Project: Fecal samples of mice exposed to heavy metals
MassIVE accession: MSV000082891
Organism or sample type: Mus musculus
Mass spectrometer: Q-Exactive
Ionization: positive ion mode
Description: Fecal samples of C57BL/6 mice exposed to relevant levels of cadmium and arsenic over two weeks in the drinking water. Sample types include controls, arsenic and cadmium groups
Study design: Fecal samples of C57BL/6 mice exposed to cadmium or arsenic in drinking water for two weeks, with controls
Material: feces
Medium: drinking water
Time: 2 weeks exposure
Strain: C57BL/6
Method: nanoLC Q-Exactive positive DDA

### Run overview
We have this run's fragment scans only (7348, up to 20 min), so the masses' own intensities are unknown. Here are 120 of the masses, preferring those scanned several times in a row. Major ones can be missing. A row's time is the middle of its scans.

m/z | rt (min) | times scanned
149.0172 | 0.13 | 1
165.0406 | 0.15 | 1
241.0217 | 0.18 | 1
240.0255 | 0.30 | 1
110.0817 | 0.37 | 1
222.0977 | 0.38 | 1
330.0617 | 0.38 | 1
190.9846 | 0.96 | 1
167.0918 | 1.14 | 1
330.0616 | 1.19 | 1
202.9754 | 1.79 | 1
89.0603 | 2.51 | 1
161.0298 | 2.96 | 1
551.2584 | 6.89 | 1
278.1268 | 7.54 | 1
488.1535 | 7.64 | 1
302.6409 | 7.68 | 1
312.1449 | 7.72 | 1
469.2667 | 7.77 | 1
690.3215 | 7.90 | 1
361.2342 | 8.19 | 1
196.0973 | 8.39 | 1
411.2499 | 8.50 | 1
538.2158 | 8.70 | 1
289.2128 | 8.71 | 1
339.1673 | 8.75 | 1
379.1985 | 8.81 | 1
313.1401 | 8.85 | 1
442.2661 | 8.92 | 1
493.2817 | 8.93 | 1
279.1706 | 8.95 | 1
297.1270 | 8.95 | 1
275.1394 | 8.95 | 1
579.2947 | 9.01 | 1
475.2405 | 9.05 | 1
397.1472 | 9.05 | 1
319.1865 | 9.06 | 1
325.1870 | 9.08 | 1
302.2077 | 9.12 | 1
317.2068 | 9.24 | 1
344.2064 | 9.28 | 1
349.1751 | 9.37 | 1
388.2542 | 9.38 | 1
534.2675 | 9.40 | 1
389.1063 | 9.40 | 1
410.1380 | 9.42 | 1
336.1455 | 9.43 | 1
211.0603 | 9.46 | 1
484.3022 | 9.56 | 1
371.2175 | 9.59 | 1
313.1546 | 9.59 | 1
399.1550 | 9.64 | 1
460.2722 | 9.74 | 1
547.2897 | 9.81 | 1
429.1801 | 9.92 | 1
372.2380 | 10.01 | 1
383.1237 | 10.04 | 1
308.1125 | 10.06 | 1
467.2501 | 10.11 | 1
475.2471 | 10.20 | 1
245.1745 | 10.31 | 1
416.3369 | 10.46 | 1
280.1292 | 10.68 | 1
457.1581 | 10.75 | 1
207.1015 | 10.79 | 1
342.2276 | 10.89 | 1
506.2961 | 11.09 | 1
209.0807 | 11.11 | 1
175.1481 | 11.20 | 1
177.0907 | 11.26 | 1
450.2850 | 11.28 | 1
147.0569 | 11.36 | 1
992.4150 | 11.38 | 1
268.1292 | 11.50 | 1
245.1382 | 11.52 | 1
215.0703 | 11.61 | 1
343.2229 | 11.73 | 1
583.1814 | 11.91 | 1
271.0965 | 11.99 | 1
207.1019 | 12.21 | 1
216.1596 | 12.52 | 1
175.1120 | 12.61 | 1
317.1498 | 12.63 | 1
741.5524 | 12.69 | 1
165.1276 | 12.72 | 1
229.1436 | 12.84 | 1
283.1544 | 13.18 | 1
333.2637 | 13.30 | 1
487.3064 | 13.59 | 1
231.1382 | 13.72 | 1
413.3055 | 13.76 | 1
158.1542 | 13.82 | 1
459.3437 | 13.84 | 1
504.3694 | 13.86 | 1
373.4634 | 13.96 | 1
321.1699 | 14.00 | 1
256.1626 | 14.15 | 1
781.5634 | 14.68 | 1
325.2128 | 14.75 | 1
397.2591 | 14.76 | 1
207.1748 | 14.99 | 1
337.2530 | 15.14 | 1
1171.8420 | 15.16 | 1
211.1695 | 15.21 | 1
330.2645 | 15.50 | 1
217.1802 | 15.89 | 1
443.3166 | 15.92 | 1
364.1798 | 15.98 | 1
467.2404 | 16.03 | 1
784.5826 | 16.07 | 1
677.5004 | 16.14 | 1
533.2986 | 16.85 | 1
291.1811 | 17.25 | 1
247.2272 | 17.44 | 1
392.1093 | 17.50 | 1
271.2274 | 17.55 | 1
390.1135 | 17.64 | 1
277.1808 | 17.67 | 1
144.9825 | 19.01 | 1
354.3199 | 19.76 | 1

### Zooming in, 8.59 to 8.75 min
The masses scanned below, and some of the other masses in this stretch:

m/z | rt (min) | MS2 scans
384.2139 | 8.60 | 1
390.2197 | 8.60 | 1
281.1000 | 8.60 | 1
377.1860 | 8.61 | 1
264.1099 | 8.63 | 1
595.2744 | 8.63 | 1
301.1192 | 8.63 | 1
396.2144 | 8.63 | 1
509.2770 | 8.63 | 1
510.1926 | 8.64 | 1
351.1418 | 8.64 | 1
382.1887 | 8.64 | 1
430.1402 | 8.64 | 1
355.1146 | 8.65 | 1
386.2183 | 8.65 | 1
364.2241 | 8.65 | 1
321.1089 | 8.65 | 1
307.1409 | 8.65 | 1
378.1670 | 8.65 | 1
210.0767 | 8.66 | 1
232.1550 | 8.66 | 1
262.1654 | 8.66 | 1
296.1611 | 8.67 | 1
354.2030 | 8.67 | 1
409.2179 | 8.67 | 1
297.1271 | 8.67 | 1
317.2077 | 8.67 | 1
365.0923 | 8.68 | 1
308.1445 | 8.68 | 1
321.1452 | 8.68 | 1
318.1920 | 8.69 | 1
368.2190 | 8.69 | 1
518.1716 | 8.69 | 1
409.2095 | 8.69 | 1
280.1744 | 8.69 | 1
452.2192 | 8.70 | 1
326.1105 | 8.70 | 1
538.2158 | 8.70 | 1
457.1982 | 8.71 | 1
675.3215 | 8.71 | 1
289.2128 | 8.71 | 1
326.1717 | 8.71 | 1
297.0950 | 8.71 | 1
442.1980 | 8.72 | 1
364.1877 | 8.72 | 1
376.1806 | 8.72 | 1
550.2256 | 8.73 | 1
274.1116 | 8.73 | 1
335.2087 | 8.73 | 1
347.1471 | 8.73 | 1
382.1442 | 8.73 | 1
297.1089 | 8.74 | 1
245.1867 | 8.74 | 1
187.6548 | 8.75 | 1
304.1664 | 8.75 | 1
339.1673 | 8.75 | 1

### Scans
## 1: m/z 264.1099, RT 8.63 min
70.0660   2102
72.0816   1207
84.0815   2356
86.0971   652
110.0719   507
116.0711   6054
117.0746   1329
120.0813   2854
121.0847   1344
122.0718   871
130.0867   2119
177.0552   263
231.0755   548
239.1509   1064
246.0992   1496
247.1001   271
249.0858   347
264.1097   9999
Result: Ion C11H14N5O3+; neutral C11H13N5O3, RDBE 8; structure open.
Peaks: 264.1097 precursor | 246.0992 C11H12N5O2+ | 122.0718 C6H8N3+ | 120.0813 C8H10N+ | 116.0711 C5H10NO2+ | 110.0719 C5H8N3+ | 84.0815 C5H10N+ | 72.0816 C4H10N+ | 70.0660 C4H8N+

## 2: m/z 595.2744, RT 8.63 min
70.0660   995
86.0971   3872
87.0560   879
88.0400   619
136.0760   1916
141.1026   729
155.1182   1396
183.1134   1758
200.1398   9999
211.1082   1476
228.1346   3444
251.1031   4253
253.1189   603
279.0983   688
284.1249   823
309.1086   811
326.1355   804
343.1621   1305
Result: By mass alone: 88.0400 C3H6NO2+, 87.0560 C3H7N2O+, 86.0971 C5H12N+, 70.0660 C4H8N+. Possible markers: 86.0971 (leucine or isoleucine immonium).

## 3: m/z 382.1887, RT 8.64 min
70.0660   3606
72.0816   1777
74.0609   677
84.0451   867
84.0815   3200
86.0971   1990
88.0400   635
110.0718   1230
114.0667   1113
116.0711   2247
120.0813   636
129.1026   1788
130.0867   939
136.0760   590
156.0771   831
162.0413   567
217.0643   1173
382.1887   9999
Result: By mass alone: 156.0771 C6H10N3O2+, 120.0813 C8H10N+, 116.0711 C5H10NO2+, 88.0400 C3H6NO2+, 86.0971 C5H12N+, 84.0815 C5H10N+, 84.0451 C4H6NO+, 74.0609 C3H8NO+, 72.0816 C4H10N+, 70.0660 C4H8N+. Possible markers: 120.0813 (phenylalanine immonium), 86.0971 (leucine or isoleucine immonium), 84.0815 (lysine or pipecolate immonium). Ranked ion formulas (unconfirmed): C20H24N5O3+ 0.16.

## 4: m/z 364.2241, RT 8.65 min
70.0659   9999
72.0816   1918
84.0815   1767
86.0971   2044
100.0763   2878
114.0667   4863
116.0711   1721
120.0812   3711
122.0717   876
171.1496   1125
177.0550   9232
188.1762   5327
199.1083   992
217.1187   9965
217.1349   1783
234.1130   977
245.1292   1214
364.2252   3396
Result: Best ion formula, uncertain: C19H30N3O4+. Another ion of the same compound would help confirm this. Confidence 0.65.
Peaks: 364.2252 precursor | 245.1292 C14H17N2O2+ | 234.1130 C13H16NO3+ | 217.1349 C13H17N2O+ | 217.1187 C9H17N2O4+ | 199.1083 C9H15N2O3+ | 188.1762 C9H22N3O+ | 177.0550 C10H9O3+ | 171.1496 C9H19N2O+ | 122.0717 C6H8N3+ | 120.0812 C8H10N+ | 116.0711 C5H10NO2+ | 114.0667 C4H8N3O+ | 100.0763 C5H10NO+ | 86.0971 C5H12N+ | 84.0815 C5H10N+ | 72.0816 C4H10N+ | 70.0659 C4H8N+

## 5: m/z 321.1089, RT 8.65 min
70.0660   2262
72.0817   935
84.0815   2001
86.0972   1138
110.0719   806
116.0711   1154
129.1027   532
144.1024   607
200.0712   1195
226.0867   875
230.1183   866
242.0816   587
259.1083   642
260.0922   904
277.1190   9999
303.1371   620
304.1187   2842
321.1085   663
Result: Precursor loses CO2 to 277.1190. By mass alone: 116.0711 C5H10NO2+, 86.0972 C5H12N+, 84.0815 C5H10N+, 72.0817 C4H10N+, 70.0660 C4H8N+. Possible markers: 84.0815 (lysine or pipecolate immonium), 70.0660 (proline immonium). Ranked ion formulas (unconfirmed): C15H17N2O6+ 0.38.

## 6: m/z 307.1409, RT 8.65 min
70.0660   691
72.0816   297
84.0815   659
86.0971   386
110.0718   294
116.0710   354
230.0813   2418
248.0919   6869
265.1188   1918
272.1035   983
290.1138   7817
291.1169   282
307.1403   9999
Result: Formula C14H18N4O4 ([M+H]+), rings plus double bonds: 8. No structure assigned.
Peaks: 307.1403 precursor | 290.1138 C14H16N3O4+ | 272.1035 C14H14N3O3+ | 265.1188 C13H17N2O4+ | 248.0919 C13H14NO4+ | 230.0813 C13H12NO3+ | 116.0710 C5H10NO2+ | 86.0971 C5H12N+ | 84.0815 C5H10N+ | 70.0660 C4H8N+

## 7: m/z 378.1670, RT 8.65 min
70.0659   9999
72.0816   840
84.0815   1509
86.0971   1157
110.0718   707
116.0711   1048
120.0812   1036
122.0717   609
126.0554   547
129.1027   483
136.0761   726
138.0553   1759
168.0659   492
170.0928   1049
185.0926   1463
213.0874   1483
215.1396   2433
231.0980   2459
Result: [M+H]+ of C18H23N3O6; a weak lead is Pro-Asp-Phe, O=C(O)CC(NC(=O)C1CCCN1)C(=O)NC(Cc1ccccc1)C(=O)O or something close to it. Confidence 0.59.
Peaks: 231.0980 C9H15N2O5+ | 215.1396 C10H19N2O3+ | 213.0874 C9H13N2O4+ | 185.0926 C8H13N2O3+ | 170.0928 C7H12N3O2+ | 168.0659 C8H10NO3+ | 138.0553 C7H8NO2+ | 136.0761 C8H10NO+ | 129.1027 C6H13N2O+ | 126.0554 C6H8NO2+ | 122.0717 C6H8N3+ | 120.0812 C8H10N+ | 116.0711 C5H10NO2+ | 110.0718 C5H8N3+ | 86.0971 C5H12N+ | 84.0815 C5H10N+ | 72.0816 C4H10N+ | 70.0659 C4H8N+

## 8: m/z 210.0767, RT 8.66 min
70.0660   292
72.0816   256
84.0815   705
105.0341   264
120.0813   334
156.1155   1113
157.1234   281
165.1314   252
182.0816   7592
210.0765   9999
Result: Likely formula C10H11NO4 ([M+H]+, ion C10H12NO4+). Confidence 0.74.
Peaks: 210.0765 precursor | 182.0816 C9H12NO3+ | 120.0813 C8H10N+

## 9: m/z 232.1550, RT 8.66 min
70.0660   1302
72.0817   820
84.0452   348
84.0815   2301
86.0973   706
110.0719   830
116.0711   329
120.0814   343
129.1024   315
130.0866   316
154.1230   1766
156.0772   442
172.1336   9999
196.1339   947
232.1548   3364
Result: Best ion formula, uncertain: C11H22NO4+. This spectrum alone may not be enough to confirm it. Confidence 0.58.
Peaks: 232.1548 precursor | 196.1339 C11H18NO2+ | 172.1336 C9H18NO2+ | 154.1230 C9H16NO+ | 86.0973 C5H12N+ | 84.0815 C5H10N+ | 72.0817 C4H10N+ | 70.0660 C4H8N+

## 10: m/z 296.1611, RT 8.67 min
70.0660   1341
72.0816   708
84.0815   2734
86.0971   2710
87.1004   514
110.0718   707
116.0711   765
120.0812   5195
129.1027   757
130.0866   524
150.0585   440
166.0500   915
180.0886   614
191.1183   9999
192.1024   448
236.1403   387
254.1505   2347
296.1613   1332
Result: Ion formula C14H22N3O4+; adduct and structure open. Confidence 0.92.
Peaks: 296.1613 precursor | 254.1505 C12H20N3O3+ | 192.1024 C11H14NO2+ | 191.1183 C11H15N2O+ | 166.0500 C8H8NO3+ | 130.0866 C6H12NO2+ | 129.1027 C6H13N2O+ | 120.0812 C8H10N+ | 116.0711 C5H10NO2+ | 110.0718 C5H8N3+ | 86.0971 C5H12N+ | 84.0815 C5H10N+ | 72.0816 C4H10N+ | 70.0660 C4H8N+

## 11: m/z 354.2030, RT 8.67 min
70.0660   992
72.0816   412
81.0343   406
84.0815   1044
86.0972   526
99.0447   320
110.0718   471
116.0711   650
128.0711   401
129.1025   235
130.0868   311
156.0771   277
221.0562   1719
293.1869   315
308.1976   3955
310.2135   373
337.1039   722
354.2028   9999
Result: Best ion formula, uncertain: C17H28N3O5+. This scan alone may not settle the call. Confidence 0.88.
Peaks: 354.2028 precursor | 310.2135 C16H28N3O3+ | 308.1976 C16H26N3O3+ | 293.1869 C16H25N2O3+ | 156.0771 C6H10N3O2+ | 130.0868 C6H12NO2+ | 129.1025 C6H13N2O+ | 128.0711 C6H10NO2+ | 116.0711 C5H10NO2+ | 110.0718 C5H8N3+ | 99.0447 C5H7O2+ | 86.0972 C5H12N+ | 84.0815 C5H10N+ | 81.0343 C5H5O+ | 72.0816 C4H10N+ | 70.0660 C4H8N+

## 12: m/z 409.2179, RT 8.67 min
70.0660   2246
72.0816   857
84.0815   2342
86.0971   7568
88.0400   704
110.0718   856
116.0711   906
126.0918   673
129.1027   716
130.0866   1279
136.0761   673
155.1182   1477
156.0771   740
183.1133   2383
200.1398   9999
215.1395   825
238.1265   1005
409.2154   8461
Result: By mass alone: 156.0771 C6H10N3O2+, 116.0711 C5H10NO2+, 88.0400 C3H6NO2+, 86.0971 C5H12N+, 84.0815 C5H10N+, 72.0816 C4H10N+, 70.0660 C4H8N+. Possible markers: 86.0971 (leucine or isoleucine immonium), 84.0815 (lysine or pipecolate immonium), 70.0660 (proline immonium).

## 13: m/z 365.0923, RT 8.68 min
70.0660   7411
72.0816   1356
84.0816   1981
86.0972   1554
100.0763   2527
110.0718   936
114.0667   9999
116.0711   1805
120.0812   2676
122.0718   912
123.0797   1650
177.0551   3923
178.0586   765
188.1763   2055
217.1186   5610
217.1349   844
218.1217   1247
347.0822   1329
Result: Precursor loses H2O to 347.0822. Ranked ion formulas (unconfirmed): C15H17N4O5S+ 0.61. Top candidate: [M+H]+ of C15H16N4O5S. If C15H17N4O5S+: assigned product ions: 347.0822 C15H15N4O4S+, 217.1349 C13H17N2O+, 177.0551 C10H9O3+, 122.0718 C6H8N3+, 120.0812 C8H10N+, 114.0667 C4H8N3O+, 110.0718 C5H8N3+, 100.0763 C5H10NO+, 86.0972 C5H12N+, 84.0816 C5H10N+, 72.0816 C4H10N+, 70.0660 C4H8N+.

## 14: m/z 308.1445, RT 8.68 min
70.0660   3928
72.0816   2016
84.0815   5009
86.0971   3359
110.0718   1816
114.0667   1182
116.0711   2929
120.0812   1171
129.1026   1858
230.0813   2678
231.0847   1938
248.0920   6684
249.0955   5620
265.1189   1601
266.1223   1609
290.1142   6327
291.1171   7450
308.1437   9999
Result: By mass alone: 120.0812 C8H10N+, 116.0711 C5H10NO2+, 86.0971 C5H12N+, 84.0815 C5H10N+, 72.0816 C4H10N+, 70.0660 C4H8N+. Possible markers: 120.0812 (phenylalanine immonium), 86.0971 (leucine or isoleucine immonium), 84.0815 (lysine or pipecolate immonium).

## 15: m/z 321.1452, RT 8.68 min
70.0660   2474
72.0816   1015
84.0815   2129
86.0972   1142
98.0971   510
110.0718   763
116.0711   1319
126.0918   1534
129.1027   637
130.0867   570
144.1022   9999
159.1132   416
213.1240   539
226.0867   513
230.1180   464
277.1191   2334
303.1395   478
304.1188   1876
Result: Likely formula C16H20N2O5 ([M+H]+, ion C16H21N2O5+). Confidence 0.75.
Peaks: 304.1188 C16H18NO5+ | 277.1191 C14H17N2O4+ | 230.1180 C14H16NO2+ | 226.0867 C14H12NO2+ | 213.1240 C10H17N2O3+ | 159.1132 C7H15N2O2+ | 144.1022 C7H14NO2+ | 130.0867 C6H12NO2+ | 129.1027 C6H13N2O+ | 126.0918 C7H12NO+ | 116.0711 C5H10NO2+ | 98.0971 C6H12N+ | 86.0972 C5H12N+ | 84.0815 C5H10N+ | 72.0816 C4H10N+ | 70.0660 C4H8N+

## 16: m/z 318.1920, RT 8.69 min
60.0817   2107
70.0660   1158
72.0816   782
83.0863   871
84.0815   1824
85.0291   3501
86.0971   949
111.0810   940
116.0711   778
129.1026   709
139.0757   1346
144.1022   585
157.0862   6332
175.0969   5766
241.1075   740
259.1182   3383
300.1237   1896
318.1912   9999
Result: Lipid: CAR 8:1;O2 (C15H27NO6, [M+H]+).
Peaks: 318.1912 precursor | 259.1182 C12H19O6+ | 241.1075 C12H17O5+ | 175.0969 C8H15O4+ | 157.0862 C8H13O3+ | 144.1022 C7H14NO2+ | 139.0757 C8H11O2+ | 116.0711 C5H10NO2+ | 111.0810 C7H11O+ | 86.0971 C5H12N+ | 85.0291 C4H5O2+ | 84.0815 C5H10N+ | 83.0863 C6H11+ | 72.0816 C4H10N+ | 70.0660 C4H8N+ | 60.0817 C3H10N+

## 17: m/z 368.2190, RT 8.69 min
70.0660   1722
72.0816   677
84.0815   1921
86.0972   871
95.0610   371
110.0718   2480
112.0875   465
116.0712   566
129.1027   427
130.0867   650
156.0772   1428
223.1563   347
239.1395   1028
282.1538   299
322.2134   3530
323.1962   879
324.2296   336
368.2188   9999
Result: Best ion formula, uncertain: C18H30N3O5+. Confidence 0.51.
Peaks: 368.2188 precursor | 324.2296 C17H30N3O3+ | 323.1962 C17H27N2O4+ | 322.2134 C17H28N3O3+ | 239.1395 C12H19N2O3+ | 156.0772 C6H10N3O2+ | 130.0867 C6H12NO2+ | 129.1027 C6H13N2O+ | 116.0712 C5H10NO2+ | 112.0875 C5H10N3+ | 110.0718 C5H8N3+ | 95.0610 C5H7N2+ | 86.0972 C5H12N+ | 84.0815 C5H10N+ | 72.0816 C4H10N+ | 70.0660 C4H8N+

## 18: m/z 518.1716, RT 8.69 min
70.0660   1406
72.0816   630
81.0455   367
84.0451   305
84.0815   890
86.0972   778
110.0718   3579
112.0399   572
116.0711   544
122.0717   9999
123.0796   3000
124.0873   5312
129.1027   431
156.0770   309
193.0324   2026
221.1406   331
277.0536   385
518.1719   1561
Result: Best ion formula, uncertain: C23H28N5O7S+. Confidence 0.61.
Chance of each structure for C23H27N5O7S [M+H]+: CCC(N=C1NS(=O)(=O)N=C1Nc1cccc(C(=O)N2CCCC(C(=O)O)C2)c1O)c1ccc(C)o1: 10% | none of these: 90%
Peaks: 518.1719 precursor | 193.0324 C10H9O2S+ | 129.1027 C6H13N2O+ | 124.0873 C6H10N3+ | 123.0796 C6H9N3+• | 122.0717 C6H8N3+ | 116.0711 C5H10NO2+ | 112.0399 C5H6NO2+ | 110.0718 C5H8N3+ | 86.0972 C5H12N+ | 84.0815 C5H10N+ | 72.0816 C4H10N+ | 70.0660 C4H8N+

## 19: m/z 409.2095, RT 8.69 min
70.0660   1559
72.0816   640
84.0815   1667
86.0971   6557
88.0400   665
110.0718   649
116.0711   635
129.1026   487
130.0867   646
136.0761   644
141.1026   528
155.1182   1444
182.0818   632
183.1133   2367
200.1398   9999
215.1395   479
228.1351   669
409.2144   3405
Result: [M+H]+ of C19H28N4O6; a weak lead is Asn-Ile-Tyr, CCC(C)C(NC(=O)C(N)CC(N)=O)C(=O)NC(Cc1ccc(O)cc1)C(=O)O or something close to it. Confidence 0.52. Class: Polypeptides.
Chance of each structure for C19H28N4O6 [M+H]+: Asn-Ile-Tyr, CCC(C)C(NC(=O)C(N)CC(N)=O)C(=O)NC(Cc1ccc(O)cc1)C(=O)O: 15% | Asn-Leu-Tyr, CC(C)CC(NC(=O)C(N)CC(N)=O)C(=O)NC(Cc1ccc(O)cc1)C(=O)O: 4% | Ile-Asn-Tyr, CCC(C)C(N)C(=O)NC(CC(N)=O)C(=O)NC(Cc1ccc(O)cc1)C(=O)O: 4% | none of these: 77%
Peaks: 409.2144 precursor | 228.1351 C10H18N3O3+ | 215.1395 C10H19N2O3+ | 200.1398 C9H18N3O2+ | 183.1133 C9H15N2O2+ | 182.0818 C9H12NO3+ | 155.1182 C8H15N2O+ | 141.1026 C7H13N2O+ | 136.0761 C8H10NO+ | 130.0867 C6H12NO2+ | 129.1026 C6H13N2O+ | 116.0711 C5H10NO2+ | 110.0718 C5H8N3+ | 88.0400 C3H6NO2+ | 86.0971 C5H12N+ | 84.0815 C5H10N+ | 72.0816 C4H10N+ | 70.0660 C4H8N+

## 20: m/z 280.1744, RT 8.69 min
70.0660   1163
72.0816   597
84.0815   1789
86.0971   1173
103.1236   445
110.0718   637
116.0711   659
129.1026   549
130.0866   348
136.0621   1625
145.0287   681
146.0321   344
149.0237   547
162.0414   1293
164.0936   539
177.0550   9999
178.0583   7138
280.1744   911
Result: By mass alone: 116.0711 C5H10NO2+, 86.0971 C5H12N+, 84.0815 C5H10N+, 72.0816 C4H10N+, 70.0660 C4H8N+. Possible markers: 84.0815 (lysine or pipecolate immonium).

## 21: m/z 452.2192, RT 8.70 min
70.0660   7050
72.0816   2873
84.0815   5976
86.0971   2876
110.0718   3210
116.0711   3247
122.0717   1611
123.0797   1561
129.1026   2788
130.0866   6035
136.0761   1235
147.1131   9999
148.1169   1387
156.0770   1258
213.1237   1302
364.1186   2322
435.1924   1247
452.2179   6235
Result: Precursor loses NH3 to 435.1924. Ranked ion formulas (unconfirmed): C25H30N3O5+ 0.81. Top candidate: [M+H]+ of C25H29N3O5. If C25H30N3O5+: fragments: 435.1924 C25H27N2O5+, 364.1186 C21H18NO5+, 213.1237 C10H17N2O3+, 156.0770 C6H10N3O2+, 147.1131 C6H15N2O2+, 136.0761 C8H10NO+, 130.0866 C6H12NO2+, 129.1026 C6H13N2O+, 122.0717 C6H8N3+, 116.0711 C5H10NO2+, 110.0718 C5H8N3+, 86.0971 C5H12N+, 84.0815 C5H10N+, 72.0816 C4H10N+, 70.0660 C4H8N+.

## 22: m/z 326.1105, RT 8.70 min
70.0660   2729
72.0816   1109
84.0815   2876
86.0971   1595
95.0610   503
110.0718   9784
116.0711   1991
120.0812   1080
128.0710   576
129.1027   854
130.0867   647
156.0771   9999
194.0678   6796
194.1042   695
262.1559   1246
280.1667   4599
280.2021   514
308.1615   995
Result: Precursor loses C5H8O4 to 194.0678. By mass alone: 156.0771 C6H10N3O2+, 120.0812 C8H10N+, 116.0711 C5H10NO2+, 95.0610 C5H7N2+, 86.0971 C5H12N+, 84.0815 C5H10N+, 72.0816 C4H10N+, 70.0660 C4H8N+. Possible markers: 86.0971 (leucine or isoleucine immonium), 84.0815 (lysine or pipecolate immonium), 70.0660 (proline immonium). Ranked ion formulas (unconfirmed): C12H16N5O6+ 0.16.

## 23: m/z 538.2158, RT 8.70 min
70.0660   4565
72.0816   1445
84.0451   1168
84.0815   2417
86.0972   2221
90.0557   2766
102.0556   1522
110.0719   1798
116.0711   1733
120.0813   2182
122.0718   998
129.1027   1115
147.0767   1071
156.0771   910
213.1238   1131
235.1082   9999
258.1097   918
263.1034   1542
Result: By mass alone: 156.0771 C6H10N3O2+, 147.0767 C5H11N2O3+, 120.0813 C8H10N+, 116.0711 C5H10NO2+, 102.0556 C4H8NO2+, 90.0557 C3H8NO2+, 86.0972 C5H12N+, 84.0815 C5H10N+, 84.0451 C4H6NO+, 72.0816 C4H10N+, 70.0660 C4H8N+. Possible markers: 120.0813 (phenylalanine immonium), 86.0972 (leucine or isoleucine immonium), 84.0815 (lysine or pipecolate immonium).

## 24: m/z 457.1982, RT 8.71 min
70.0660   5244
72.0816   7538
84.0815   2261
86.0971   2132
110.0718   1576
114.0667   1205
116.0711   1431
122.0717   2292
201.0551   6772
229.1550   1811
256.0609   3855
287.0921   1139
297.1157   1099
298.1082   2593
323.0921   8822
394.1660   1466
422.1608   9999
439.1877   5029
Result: Likely formula C24H28N2O7 ([M+H]+, ion C24H29N2O7+). Confidence 0.76.
Chance of each structure for C24H28N2O7 [M+H]+: COc1cc(C2c3cc(O)c(OC)cc3C=C(C(=O)O)C2C(=O)NCCCCN)ccc1O (in silico): 11% | none of these: 89%
Peaks: 439.1877 C24H27N2O6+ | 422.1608 C24H24NO6+ | 394.1660 C23H24NO5+ | 323.0921 C19H15O5+ | 298.1082 C17H16NO4+ | 297.1157 C21H15NO+• | 287.0921 C16H15O5+ | 256.0609 C14H10NO4+ | 229.1550 C11H21N2O3+ | 201.0551 C12H9O3+ | 116.0711 C5H10NO2+ | 86.0971 C5H12N+ | 84.0815 C5H10N+ | 72.0816 C4H10N+ | 70.0660 C4H8N+

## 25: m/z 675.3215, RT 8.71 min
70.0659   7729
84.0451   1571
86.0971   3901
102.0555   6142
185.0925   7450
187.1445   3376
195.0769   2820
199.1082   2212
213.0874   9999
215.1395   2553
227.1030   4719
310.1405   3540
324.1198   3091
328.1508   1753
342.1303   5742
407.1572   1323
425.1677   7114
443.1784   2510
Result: By mass alone: 102.0555 C4H8NO2+, 86.0971 C5H12N+, 84.0451 C4H6NO+, 70.0659 C4H8N+. Possible markers: 86.0971 (leucine or isoleucine immonium), 84.0451 (glutamate or glutamine fragment), 70.0659 (proline immonium).

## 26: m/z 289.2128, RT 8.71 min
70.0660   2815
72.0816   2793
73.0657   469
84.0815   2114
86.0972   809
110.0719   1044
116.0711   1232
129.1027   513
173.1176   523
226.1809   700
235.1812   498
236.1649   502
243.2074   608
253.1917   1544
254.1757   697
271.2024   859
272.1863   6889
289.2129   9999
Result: Ion formula C14H29N2O4+; adduct and structure open. Confidence 1.00.
Peaks: 289.2129 precursor | 272.1863 C14H26NO4+ | 271.2024 C14H27N2O3+ | 254.1757 C14H24NO3+ | 253.1917 C14H25N2O2+ | 243.2074 C13H27N2O2+ | 236.1649 C14H22NO2+ | 235.1812 C14H23N2O+ | 226.1809 C13H24NO2+ | 173.1176 C9H17O3+ | 129.1027 C6H13N2O+ | 116.0711 C5H10NO2+ | 86.0972 C5H12N+ | 84.0815 C5H10N+ | 73.0657 C4H9O+ | 72.0816 C4H10N+ | 70.0660 C4H8N+

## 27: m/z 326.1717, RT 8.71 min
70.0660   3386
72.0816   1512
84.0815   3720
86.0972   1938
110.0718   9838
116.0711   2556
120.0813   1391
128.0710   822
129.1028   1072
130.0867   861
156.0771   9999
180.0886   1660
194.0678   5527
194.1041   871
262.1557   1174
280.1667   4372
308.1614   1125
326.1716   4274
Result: Likely formula C15H23N3O5 ([M+H]+, ion C15H24N3O5+). Confidence 0.97.
Chance of each structure for C15H23N3O5 [M+H]+: O=C(O)CCCCCCCC(=O)NC(Cc1cnc[nH]1)C(=O)O (in silico): 19% | none of these: 81%
Peaks: 326.1716 precursor | 308.1614 C15H22N3O4+ | 280.1667 C14H22N3O3+ | 262.1557 C14H20N3O2+ | 194.1041 C7H16NO5+ | 156.0771 C6H10N3O2+ | 130.0867 C6H12NO2+ | 129.1028 C6H13N2O+ | 128.0710 C6H10NO2+ | 120.0813 C8H10N+ | 116.0711 C5H10NO2+ | 110.0718 C5H8N3+ | 86.0972 C5H12N+ | 84.0815 C5H10N+ | 72.0816 C4H10N+ | 70.0660 C4H8N+

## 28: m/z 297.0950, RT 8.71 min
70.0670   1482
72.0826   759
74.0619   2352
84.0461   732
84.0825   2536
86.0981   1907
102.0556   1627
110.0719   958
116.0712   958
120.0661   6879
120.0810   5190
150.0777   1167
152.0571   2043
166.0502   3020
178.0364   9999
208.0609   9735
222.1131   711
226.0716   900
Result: By mass alone: 120.0810 C8H10N+, 120.0661 C4H10NO3+, 116.0712 C5H10NO2+, 102.0556 C4H8NO2+. Possible markers: 120.0810 (phenylalanine immonium).

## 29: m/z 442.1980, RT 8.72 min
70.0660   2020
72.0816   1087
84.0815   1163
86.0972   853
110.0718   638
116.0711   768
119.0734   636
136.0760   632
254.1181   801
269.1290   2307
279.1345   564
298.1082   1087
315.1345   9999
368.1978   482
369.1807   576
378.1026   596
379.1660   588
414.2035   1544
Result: Likely formula C23H27N3O6 ([M+H]+, ion C23H28N3O6+). Confidence 0.98. Class: Carboxylic acids and derivatives.
Chance of each structure for C23H27N3O6 [M+H]+: CC(C)C1NC(=O)C(N)Cc2ccc(O)c(c2)Oc2ccc(cc2)CC(C(=O)O)NC1=O (in silico): 17% | CCCC1NC(=O)C(N)Cc2ccc(O)c(c2)Oc2ccc(cc2)CC(C(=O)O)NC1=O (in silico): 3% | none of these: 80%
Peaks: 414.2035 C22H28N3O5+ | 379.1660 C22H23N2O4+ | 369.1807 C21H25N2O4+ | 368.1978 C21H26N3O3+ | 315.1345 C17H19N2O4+ | 298.1082 C17H16NO4+ | 279.1345 C14H19N2O4+ | 269.1290 C16H17N2O2+ | 254.1181 C16H16NO2+ | 136.0760 C8H10NO+ | 116.0711 C5H10NO2+ | 110.0718 C5H8N3+ | 86.0972 C5H12N+ | 84.0815 C5H10N+ | 72.0816 C4H10N+ | 70.0660 C4H8N+

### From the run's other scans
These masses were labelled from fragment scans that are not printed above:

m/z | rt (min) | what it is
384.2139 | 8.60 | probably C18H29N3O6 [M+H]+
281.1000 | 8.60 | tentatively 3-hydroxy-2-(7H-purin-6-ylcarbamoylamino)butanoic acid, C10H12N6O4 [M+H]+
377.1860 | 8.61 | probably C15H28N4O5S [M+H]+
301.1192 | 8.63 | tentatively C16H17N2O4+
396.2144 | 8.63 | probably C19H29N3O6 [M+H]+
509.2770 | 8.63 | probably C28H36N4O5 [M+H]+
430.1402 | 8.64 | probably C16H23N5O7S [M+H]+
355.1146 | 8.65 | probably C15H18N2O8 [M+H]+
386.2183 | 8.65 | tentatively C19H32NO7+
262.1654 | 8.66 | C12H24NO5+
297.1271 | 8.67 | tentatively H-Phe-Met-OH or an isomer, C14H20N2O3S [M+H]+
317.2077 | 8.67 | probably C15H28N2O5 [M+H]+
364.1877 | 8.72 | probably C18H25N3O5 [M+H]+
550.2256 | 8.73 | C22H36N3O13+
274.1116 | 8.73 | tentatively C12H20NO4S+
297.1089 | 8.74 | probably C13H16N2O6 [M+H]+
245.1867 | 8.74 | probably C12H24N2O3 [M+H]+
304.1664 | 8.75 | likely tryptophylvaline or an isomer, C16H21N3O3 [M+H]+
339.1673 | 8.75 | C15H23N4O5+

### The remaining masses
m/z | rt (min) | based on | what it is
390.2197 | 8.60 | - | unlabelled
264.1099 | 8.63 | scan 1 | C11H14N5O3+
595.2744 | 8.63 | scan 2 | unlabelled
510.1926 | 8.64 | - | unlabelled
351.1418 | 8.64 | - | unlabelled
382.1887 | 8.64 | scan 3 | unlabelled
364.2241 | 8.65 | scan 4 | tentatively C19H30N3O4+
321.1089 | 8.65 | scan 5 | unlabelled
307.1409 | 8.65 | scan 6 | probably C14H18N4O4 [M+H]+
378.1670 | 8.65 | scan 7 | tentatively Pro-Asp-Phe or an isomer, C18H23N3O6 [M+H]+
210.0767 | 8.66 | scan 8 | probably C10H11NO4 [M+H]+
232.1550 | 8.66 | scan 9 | tentatively C11H22NO4+
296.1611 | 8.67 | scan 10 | C14H22N3O4+
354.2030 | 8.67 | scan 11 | tentatively C17H28N3O5+
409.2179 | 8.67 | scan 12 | unlabelled
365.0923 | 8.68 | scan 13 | unlabelled
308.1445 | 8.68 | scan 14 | unlabelled
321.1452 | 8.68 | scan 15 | probably C16H20N2O5 [M+H]+
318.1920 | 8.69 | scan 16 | CAR 8:1;O2, C15H27NO6 [M+H]+
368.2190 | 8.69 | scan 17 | tentatively C18H30N3O5+
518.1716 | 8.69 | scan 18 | tentatively C23H28N5O7S+
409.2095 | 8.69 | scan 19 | tentatively Asn-Ile-Tyr or an isomer, C19H28N4O6 [M+H]+
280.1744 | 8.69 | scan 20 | unlabelled
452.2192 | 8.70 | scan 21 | unlabelled
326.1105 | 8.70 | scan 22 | unlabelled
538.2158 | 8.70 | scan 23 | unlabelled
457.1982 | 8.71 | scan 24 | probably C24H28N2O7 [M+H]+
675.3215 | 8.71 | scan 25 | unlabelled
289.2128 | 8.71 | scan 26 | C14H29N2O4+
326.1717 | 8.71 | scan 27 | probably C15H23N3O5 [M+H]+
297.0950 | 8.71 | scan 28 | unlabelled
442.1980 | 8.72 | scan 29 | probably C23H27N3O6 [M+H]+
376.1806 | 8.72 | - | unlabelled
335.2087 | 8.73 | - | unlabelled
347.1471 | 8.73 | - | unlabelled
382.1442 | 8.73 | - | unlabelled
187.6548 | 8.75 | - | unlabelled